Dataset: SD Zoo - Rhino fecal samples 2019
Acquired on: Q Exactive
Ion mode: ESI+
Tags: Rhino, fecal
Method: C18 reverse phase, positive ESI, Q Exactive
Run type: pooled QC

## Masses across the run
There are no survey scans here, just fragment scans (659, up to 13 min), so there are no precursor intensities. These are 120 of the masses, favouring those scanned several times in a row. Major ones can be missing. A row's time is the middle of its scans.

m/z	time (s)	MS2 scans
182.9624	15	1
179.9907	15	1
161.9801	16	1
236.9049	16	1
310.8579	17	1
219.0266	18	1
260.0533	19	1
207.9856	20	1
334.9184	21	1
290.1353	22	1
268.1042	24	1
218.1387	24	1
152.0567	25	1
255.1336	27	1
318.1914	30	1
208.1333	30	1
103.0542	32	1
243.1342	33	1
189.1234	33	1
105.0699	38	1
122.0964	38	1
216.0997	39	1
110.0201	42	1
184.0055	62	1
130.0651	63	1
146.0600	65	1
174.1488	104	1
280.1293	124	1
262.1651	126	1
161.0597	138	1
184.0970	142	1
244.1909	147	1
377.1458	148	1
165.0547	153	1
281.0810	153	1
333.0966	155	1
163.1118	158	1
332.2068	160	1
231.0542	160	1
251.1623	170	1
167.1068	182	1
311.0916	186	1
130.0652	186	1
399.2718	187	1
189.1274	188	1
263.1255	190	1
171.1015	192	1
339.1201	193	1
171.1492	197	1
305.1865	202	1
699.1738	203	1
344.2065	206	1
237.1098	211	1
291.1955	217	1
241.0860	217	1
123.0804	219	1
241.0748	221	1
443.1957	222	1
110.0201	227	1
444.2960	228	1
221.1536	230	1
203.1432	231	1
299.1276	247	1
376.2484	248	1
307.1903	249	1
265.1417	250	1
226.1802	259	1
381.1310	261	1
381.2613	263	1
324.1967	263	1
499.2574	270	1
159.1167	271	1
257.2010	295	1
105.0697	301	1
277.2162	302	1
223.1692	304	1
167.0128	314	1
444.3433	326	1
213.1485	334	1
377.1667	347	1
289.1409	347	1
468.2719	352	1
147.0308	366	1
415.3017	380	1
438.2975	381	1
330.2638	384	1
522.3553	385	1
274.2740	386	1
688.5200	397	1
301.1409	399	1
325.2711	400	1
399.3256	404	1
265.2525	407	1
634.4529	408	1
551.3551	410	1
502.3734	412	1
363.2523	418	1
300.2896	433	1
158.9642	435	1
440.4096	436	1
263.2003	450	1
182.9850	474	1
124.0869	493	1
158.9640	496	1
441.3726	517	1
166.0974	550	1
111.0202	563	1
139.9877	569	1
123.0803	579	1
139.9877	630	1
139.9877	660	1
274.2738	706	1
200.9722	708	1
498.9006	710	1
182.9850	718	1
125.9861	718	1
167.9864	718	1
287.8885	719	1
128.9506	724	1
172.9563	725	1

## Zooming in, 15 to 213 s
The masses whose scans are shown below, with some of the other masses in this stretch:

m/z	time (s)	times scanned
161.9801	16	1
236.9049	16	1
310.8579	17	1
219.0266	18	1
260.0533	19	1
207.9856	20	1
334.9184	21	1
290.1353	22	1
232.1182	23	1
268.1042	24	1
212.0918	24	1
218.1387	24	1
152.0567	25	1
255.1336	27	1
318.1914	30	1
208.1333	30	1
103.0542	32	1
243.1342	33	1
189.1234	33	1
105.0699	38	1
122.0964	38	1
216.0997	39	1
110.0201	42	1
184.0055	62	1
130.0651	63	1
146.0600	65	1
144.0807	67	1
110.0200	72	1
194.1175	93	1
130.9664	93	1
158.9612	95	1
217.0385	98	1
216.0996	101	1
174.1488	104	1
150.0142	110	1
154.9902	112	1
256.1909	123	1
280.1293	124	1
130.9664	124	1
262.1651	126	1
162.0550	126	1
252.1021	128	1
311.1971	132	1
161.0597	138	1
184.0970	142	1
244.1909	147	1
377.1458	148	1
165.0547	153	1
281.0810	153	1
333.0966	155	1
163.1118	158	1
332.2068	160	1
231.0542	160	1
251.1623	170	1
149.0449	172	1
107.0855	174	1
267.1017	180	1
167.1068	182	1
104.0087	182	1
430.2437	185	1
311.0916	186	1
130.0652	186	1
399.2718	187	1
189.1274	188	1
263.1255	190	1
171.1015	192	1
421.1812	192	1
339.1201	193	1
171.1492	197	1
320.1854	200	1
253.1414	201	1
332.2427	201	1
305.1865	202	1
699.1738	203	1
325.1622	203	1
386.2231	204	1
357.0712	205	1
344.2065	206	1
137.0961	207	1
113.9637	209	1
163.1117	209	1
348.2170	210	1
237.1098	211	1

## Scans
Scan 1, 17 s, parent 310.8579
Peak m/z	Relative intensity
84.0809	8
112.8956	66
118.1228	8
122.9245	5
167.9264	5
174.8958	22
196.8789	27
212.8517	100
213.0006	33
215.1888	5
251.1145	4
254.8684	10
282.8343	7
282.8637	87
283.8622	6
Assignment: Likely inorganic or metal-containing ion. Confidence 0.80.

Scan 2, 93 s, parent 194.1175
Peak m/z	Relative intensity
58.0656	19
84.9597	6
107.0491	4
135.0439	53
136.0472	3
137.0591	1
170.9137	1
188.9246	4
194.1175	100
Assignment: Tentatively (4-carboxyphenyl)methyl-trimethylazanium, C[N+](C)(C)Cc1ccc(C(=O)O)cc1 (C11H16NO2, [M]+). Confidence 0.56.
Candidates for C11H16NO2 [M]+, with the chance of each: (4-carboxyphenyl)methyl-trimethylazanium, C[N+](C)(C)Cc1ccc(C(=O)O)cc1: 0.56 | (3-carboxyphenyl)methyl-trimethylazanium, C[N+](C)(C)Cc1cccc(C(=O)O)c1: 0.06 | other: 0.38
Annotated peaks: 58.0656: C3H8N+ | 107.0491: C7H7O+ | 135.0439: C8H7O2+ | 194.1175: C11H16NO2+ (precursor)

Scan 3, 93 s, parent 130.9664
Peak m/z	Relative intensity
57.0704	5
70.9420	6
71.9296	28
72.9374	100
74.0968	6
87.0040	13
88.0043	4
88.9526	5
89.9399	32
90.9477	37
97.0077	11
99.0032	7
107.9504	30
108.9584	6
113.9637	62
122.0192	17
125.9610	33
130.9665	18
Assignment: Likely inorganic or metal-containing ion. Confidence 0.80.

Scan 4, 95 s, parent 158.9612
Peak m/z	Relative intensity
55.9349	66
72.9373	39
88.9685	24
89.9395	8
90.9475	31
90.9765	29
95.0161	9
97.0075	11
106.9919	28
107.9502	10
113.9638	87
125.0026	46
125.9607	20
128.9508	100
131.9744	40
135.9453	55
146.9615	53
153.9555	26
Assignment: Likely inorganic or metal-containing ion. Confidence 0.80.

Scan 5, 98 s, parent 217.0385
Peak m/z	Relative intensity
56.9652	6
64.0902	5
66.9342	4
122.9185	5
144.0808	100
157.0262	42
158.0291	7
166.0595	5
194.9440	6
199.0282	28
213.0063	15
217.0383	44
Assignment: Neutral losses: H2O to 199.0282.

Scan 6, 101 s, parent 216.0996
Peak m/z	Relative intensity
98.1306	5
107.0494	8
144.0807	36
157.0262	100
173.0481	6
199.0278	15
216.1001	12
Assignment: Tentative composition C11H15NNaO2+. Confidence 0.68.
Candidates for C11H15NO2 [M+Na]+, with the chance of each: 2-phenyl-2-(trimethylazaniumyl)acetate, C[N+](C)(C)C(C(=O)[O-])c1ccccc1: 0.10 | other: 0.90
Annotated peaks: 107.0494: C7H7O+ | 144.0807: C10H10N+ | 157.0262: C8H6NaO2+ | 216.1001: C11H15NNaO2+ (precursor)

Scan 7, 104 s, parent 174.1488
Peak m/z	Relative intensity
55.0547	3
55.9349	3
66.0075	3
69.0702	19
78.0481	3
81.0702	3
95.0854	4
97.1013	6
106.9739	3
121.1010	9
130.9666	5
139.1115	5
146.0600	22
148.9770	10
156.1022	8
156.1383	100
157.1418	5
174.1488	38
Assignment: Tentatively 9-aminononanoic acid, NCCCCCCCCC(=O)O (C9H19NO2, [M+H]+). Confidence 0.64.
Candidates for C9H19NO2 [M+H]+, with the chance of each: 9-aminononanoic acid, NCCCCCCCCC(=O)O: 0.64 | other: 0.36
Annotated peaks: 69.0702: C5H9+ | 97.1013: C7H13+ | 121.1010: C9H13+ | 139.1115: C9H15O+ | 156.1383: C9H18NO+ | 174.1488: C9H20NO2+ (precursor)

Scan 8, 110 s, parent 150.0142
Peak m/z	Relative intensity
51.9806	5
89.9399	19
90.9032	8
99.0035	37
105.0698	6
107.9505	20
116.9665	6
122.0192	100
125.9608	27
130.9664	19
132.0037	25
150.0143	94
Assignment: Neutral losses: H2O to 132.0037, CO to 122.0192.

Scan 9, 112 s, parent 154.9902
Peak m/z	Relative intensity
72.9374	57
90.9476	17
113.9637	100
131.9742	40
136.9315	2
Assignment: Likely inorganic or metal-containing ion. Confidence 0.80.

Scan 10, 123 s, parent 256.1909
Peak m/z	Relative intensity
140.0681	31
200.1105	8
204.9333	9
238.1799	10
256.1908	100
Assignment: Tentative composition C14H26NO3+.

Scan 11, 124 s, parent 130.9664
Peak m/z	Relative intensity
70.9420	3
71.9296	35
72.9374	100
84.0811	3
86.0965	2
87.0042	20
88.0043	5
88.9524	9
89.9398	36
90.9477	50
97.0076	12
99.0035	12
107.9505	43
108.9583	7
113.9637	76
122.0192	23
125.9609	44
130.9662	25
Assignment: Likely iron adduct ion: FeC2H5NO2+. Confidence 0.97.

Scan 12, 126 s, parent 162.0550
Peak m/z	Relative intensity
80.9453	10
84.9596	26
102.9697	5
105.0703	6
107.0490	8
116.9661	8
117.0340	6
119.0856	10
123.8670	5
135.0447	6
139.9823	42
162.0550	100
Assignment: Composition C9H8NO2+; not identified further. A better scan would help confirm this.

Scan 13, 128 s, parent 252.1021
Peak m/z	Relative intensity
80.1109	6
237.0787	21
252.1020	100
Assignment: C16H14NO2+; most likely C16H13NO2 as [M+H]+. No structure assigned. A better scan would help confirm this. Confidence 0.72.
Annotated peaks: 237.0787: C15H11NO2+• | 252.1020: C16H14NO2+ (precursor)

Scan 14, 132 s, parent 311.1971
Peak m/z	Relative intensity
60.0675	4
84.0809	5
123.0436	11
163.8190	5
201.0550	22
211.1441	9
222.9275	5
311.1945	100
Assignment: Fragments with one fitting formula: 123.0436 C7H7O2+, 84.0809 C5H10N+. Commonly read as 84.0809 (lysine or pipecolate immonium), though other structures fit.

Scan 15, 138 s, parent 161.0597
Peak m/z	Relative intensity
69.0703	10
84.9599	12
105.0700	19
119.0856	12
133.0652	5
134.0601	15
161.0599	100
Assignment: Composition C10H9O2+; not identified further.

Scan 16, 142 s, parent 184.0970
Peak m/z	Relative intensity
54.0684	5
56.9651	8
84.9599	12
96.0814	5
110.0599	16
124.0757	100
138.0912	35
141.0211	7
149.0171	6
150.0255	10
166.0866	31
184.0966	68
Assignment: C9H14NO3+; most likely C9H13NO3 as [M+H]+. No structure assigned. Confidence 0.89.
Candidates for C9H13NO3 [M+H]+, with the chance of each: CC1(C)OC(=O)C2C(=O)NCCC21: 0.07 | O=C(O)CC12CCCN1C(=O)CC2 (in silico): 0.04 | other: 0.89
Annotated peaks: 96.0814: C6H10N+ | 110.0599: C6H8NO+ | 124.0757: C7H10NO+ | 138.0912: C8H12NO+ | 166.0866: C9H12NO2+ | 184.0966: C9H14NO3+ (precursor)

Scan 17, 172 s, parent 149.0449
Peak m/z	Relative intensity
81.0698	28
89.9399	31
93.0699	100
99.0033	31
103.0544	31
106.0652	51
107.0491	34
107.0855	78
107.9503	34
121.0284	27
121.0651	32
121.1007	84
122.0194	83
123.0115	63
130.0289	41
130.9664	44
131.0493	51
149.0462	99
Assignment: No confident match or formula.

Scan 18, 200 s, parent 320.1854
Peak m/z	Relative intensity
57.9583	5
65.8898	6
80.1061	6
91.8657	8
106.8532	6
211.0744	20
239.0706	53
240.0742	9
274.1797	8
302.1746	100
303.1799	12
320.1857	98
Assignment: C18H26NO4+; most likely C18H25NO4 as [M+H]+. No structure assigned. Confidence 0.73.
Annotated peaks: 274.1797: C17H24NO2+ | 302.1746: C18H24NO3+ | 320.1857: C18H26NO4+ (precursor)

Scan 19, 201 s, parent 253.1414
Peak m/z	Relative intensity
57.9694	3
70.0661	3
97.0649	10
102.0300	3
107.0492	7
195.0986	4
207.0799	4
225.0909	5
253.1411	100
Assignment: Fragments with one fitting formula: 97.0649 C6H9O+.

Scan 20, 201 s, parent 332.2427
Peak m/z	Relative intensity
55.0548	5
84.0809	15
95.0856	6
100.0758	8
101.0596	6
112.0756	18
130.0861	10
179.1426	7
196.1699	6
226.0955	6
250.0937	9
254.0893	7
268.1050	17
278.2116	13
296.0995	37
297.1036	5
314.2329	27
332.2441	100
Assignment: C17H34NO5+; most likely C17H33NO5 as [M+H]+. No structure assigned. Confidence 0.97.
Candidates for C17H33NO5 [M+H]+, with the chance of each: O=C(O)CCCCCCCCCC(O)CNCCCCC(=O)O (in silico): 0.11 | other: 0.89
Annotated peaks: 55.0548: C4H7+ | 84.0809: C5H10N+ | 95.0856: C7H11+ | 100.0758: C5H10NO+ | 101.0596: C5H9O2+ | 112.0756: C6H10NO+ | 130.0861: C6H12NO2+ | 179.1426: C12H19O+ | 196.1699: C12H22NO+ | 278.2116: C17H28NO2+ | 314.2329: C17H32NO4+ | 332.2441: C17H34NO5+ (precursor)

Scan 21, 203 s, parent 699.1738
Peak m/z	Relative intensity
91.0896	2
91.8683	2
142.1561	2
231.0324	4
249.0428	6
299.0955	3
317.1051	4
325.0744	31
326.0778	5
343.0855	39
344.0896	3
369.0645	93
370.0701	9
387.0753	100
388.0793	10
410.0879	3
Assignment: Ranked ion formulas (unconfirmed): C34H35O14S+ 0.12.

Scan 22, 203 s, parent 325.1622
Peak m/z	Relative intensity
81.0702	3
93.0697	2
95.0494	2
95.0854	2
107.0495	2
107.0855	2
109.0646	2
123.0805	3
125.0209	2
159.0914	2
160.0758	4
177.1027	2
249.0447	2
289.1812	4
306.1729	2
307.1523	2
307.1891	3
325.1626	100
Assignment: Tentative composition C15H26NaO6+. Confidence 0.53.
Annotated peaks: 81.0702: C6H9+ | 93.0697: C7H9+ | 95.0494: C6H7O+ | 95.0854: C7H11+ | 107.0495: C7H7O+ | 107.0855: C8H11+ | 109.0646: C7H9O+ | 123.0805: C8H11O+ | 125.0209: C4H6NaO3+ | 307.1523: C15H24NaO5+ | 325.1626: C15H26NaO6+ (precursor)

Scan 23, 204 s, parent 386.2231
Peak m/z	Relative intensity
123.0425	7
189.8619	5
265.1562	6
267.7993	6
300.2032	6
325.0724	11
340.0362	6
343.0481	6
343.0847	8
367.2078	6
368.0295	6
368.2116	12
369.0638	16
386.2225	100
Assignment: Tentative composition C25H28N3O+. A better scan would help confirm this.

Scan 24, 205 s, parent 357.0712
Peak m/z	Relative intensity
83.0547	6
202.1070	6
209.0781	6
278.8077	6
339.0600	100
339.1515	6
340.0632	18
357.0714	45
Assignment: Neutral losses: H2O to 339.0600. Ranked ion formulas (unconfirmed): C14H19ClNaO7+ 0.19.

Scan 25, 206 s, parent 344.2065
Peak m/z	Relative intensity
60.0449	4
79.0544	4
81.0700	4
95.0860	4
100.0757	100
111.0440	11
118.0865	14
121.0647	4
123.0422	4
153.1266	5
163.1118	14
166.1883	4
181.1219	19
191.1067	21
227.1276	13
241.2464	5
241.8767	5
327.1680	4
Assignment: C17H30NO6+; most likely C17H29NO6 as [M+H]+. No structure assigned. Confidence 0.71.
Annotated peaks: 60.0449: C2H6NO+ | 79.0544: C6H7+ | 81.0700: C6H9+ | 95.0860: C7H11+ | 100.0757: C5H10NO+ | 111.0440: C6H7O2+ | 118.0865: C5H12NO2+ | 121.0647: C8H9O+ | 153.1266: C10H17O+ | 163.1118: C11H15O+ | 181.1219: C11H17O2+ | 227.1276: C12H19O4+

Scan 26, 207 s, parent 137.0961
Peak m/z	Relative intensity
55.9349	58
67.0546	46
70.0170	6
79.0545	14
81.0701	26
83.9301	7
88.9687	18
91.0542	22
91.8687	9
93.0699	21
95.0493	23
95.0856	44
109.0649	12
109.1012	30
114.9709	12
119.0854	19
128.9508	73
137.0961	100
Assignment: Composition C9H13O+; not identified further. Confidence 1.00.
Annotated peaks: 67.0546: C5H7+ | 79.0545: C6H7+ | 81.0701: C6H9+ | 91.0542: C7H7+ | 93.0699: C7H9+ | 95.0493: C6H7O+ | 95.0856: C7H11+ | 109.0649: C7H9O+ | 109.1012: C8H13+ | 119.0854: C9H11+ | 137.0961: C9H13O+ (precursor)

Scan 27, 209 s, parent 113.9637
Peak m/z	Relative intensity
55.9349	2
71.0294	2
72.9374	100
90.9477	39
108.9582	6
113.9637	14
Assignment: Likely iron adduct ion: FeC2H4NO+. Confidence 0.97.

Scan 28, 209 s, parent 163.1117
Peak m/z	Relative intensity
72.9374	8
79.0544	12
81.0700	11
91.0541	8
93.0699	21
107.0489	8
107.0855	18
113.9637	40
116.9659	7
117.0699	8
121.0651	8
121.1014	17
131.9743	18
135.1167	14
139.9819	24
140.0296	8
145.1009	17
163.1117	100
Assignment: Composition C11H15O+; not identified further. Confidence 1.00.
Annotated peaks: 79.0544: C6H7+ | 81.0700: C6H9+ | 91.0541: C7H7+ | 93.0699: C7H9+ | 107.0489: C7H7O+ | 107.0855: C8H11+ | 117.0699: C9H9+ | 121.0651: C8H9O+ | 121.1014: C9H13+ | 135.1167: C10H15+ | 145.1009: C11H13+ | 163.1117: C11H15O+ (precursor)

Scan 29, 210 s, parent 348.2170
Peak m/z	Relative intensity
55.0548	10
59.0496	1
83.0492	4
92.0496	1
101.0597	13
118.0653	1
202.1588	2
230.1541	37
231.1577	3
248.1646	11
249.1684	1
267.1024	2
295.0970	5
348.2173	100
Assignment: Tentative composition C20H30NO4+. Confidence 0.89.
Candidates for C20H30NO4 [M]+, with the chance of each: O=C(O)CCCCCCCC=Cc1cccc[n+]1CCCCC(=O)O (in silico): 0.13 | O=C(O)CCCCCCCC=Cc1ccc[n+](CCCCC(=O)O)c1 (in silico): 0.04 | other: 0.83
Annotated peaks: 55.0548: C4H7+ | 83.0492: C5H7O+ | 101.0597: C5H9O2+ | 202.1588: C14H20N+ | 230.1541: C15H20NO+ | 248.1646: C15H22NO2+ | 348.2173: C20H30NO4+ (precursor)

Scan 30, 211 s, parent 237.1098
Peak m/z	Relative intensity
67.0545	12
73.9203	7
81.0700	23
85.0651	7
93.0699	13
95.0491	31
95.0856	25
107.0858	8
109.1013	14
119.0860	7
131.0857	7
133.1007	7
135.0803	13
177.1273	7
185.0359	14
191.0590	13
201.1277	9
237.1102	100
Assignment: Fragments with one fitting formula: 109.1013 C8H13+, 107.0858 C8H11+, 95.0856 C7H11+, 95.0491 C6H7O+, 93.0699 C7H9+, 85.0651 C5H9O+, 81.0700 C6H9+, 67.0545 C5H7+. Ranked ion formulas (unconfirmed): C11H18NaO4+ 0.10.

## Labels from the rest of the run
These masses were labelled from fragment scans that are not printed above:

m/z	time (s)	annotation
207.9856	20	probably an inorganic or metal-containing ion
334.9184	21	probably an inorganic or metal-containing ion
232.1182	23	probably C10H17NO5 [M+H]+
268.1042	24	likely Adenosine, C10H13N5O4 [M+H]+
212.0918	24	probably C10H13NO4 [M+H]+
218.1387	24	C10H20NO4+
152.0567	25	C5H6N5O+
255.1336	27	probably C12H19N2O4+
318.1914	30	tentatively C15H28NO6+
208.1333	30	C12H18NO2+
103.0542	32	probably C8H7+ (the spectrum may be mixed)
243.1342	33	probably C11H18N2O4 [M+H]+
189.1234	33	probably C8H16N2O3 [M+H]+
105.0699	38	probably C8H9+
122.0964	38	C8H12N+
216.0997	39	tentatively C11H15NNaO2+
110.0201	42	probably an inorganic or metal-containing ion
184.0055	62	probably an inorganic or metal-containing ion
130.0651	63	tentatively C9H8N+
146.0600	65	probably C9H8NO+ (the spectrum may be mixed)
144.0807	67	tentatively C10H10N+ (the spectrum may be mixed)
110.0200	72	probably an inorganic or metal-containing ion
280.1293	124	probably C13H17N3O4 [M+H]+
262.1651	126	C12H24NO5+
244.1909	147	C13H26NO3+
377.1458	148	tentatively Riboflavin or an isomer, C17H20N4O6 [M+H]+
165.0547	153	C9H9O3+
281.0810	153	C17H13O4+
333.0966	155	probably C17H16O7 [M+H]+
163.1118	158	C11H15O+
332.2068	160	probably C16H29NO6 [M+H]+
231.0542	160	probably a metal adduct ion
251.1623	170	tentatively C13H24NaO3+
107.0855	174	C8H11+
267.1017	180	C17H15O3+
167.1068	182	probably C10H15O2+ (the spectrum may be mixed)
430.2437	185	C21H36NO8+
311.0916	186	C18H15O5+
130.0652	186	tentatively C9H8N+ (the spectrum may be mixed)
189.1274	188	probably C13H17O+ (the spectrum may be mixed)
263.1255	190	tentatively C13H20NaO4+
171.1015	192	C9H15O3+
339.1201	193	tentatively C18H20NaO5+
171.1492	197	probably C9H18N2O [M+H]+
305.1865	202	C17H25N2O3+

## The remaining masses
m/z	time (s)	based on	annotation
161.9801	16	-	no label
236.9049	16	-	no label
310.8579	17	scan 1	probably an inorganic or metal-containing ion
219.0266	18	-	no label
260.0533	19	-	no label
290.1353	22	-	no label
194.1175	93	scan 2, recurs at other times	tentatively (4-carboxyphenyl)methyl-trimethylazanium, C11H16NO2 [M]+, usually a lab contaminant (perhaps background, or a peak's tail)
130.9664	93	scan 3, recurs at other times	probably an inorganic or metal-containing ion (perhaps background, or a peak's tail)
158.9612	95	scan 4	probably an inorganic or metal-containing ion
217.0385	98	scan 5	no label
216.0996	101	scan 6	tentatively C11H15NNaO2+
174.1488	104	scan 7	tentatively 9-aminononanoic acid, C9H19NO2 [M+H]+
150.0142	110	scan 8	no label
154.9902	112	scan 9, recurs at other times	probably an inorganic or metal-containing ion (perhaps background, or a peak's tail)
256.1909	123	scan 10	tentatively C14H26NO3+
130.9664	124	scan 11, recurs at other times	probably an iron adduct ion (perhaps background, or a peak's tail)
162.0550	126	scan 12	probably C9H8NO2+
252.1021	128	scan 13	probably C16H13NO2 [M+H]+
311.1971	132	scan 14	no label
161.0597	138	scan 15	probably C10H9O2+
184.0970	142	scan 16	probably C9H13NO3 [M+H]+
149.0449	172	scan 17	no label
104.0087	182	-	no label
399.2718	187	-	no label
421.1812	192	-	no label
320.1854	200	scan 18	probably C18H25NO4 [M+H]+
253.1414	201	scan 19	no label
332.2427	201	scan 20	probably C17H33NO5 [M+H]+
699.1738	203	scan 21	no label
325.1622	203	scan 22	tentatively C15H26NaO6+
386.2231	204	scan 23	tentatively C25H28N3O+
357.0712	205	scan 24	no label
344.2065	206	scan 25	probably C17H29NO6 [M+H]+
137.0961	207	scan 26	C9H13O+
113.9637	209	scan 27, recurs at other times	probably an iron adduct ion (perhaps background, or a peak's tail)
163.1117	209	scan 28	C11H15O+
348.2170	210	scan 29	tentatively C20H30NO4+
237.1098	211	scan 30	no label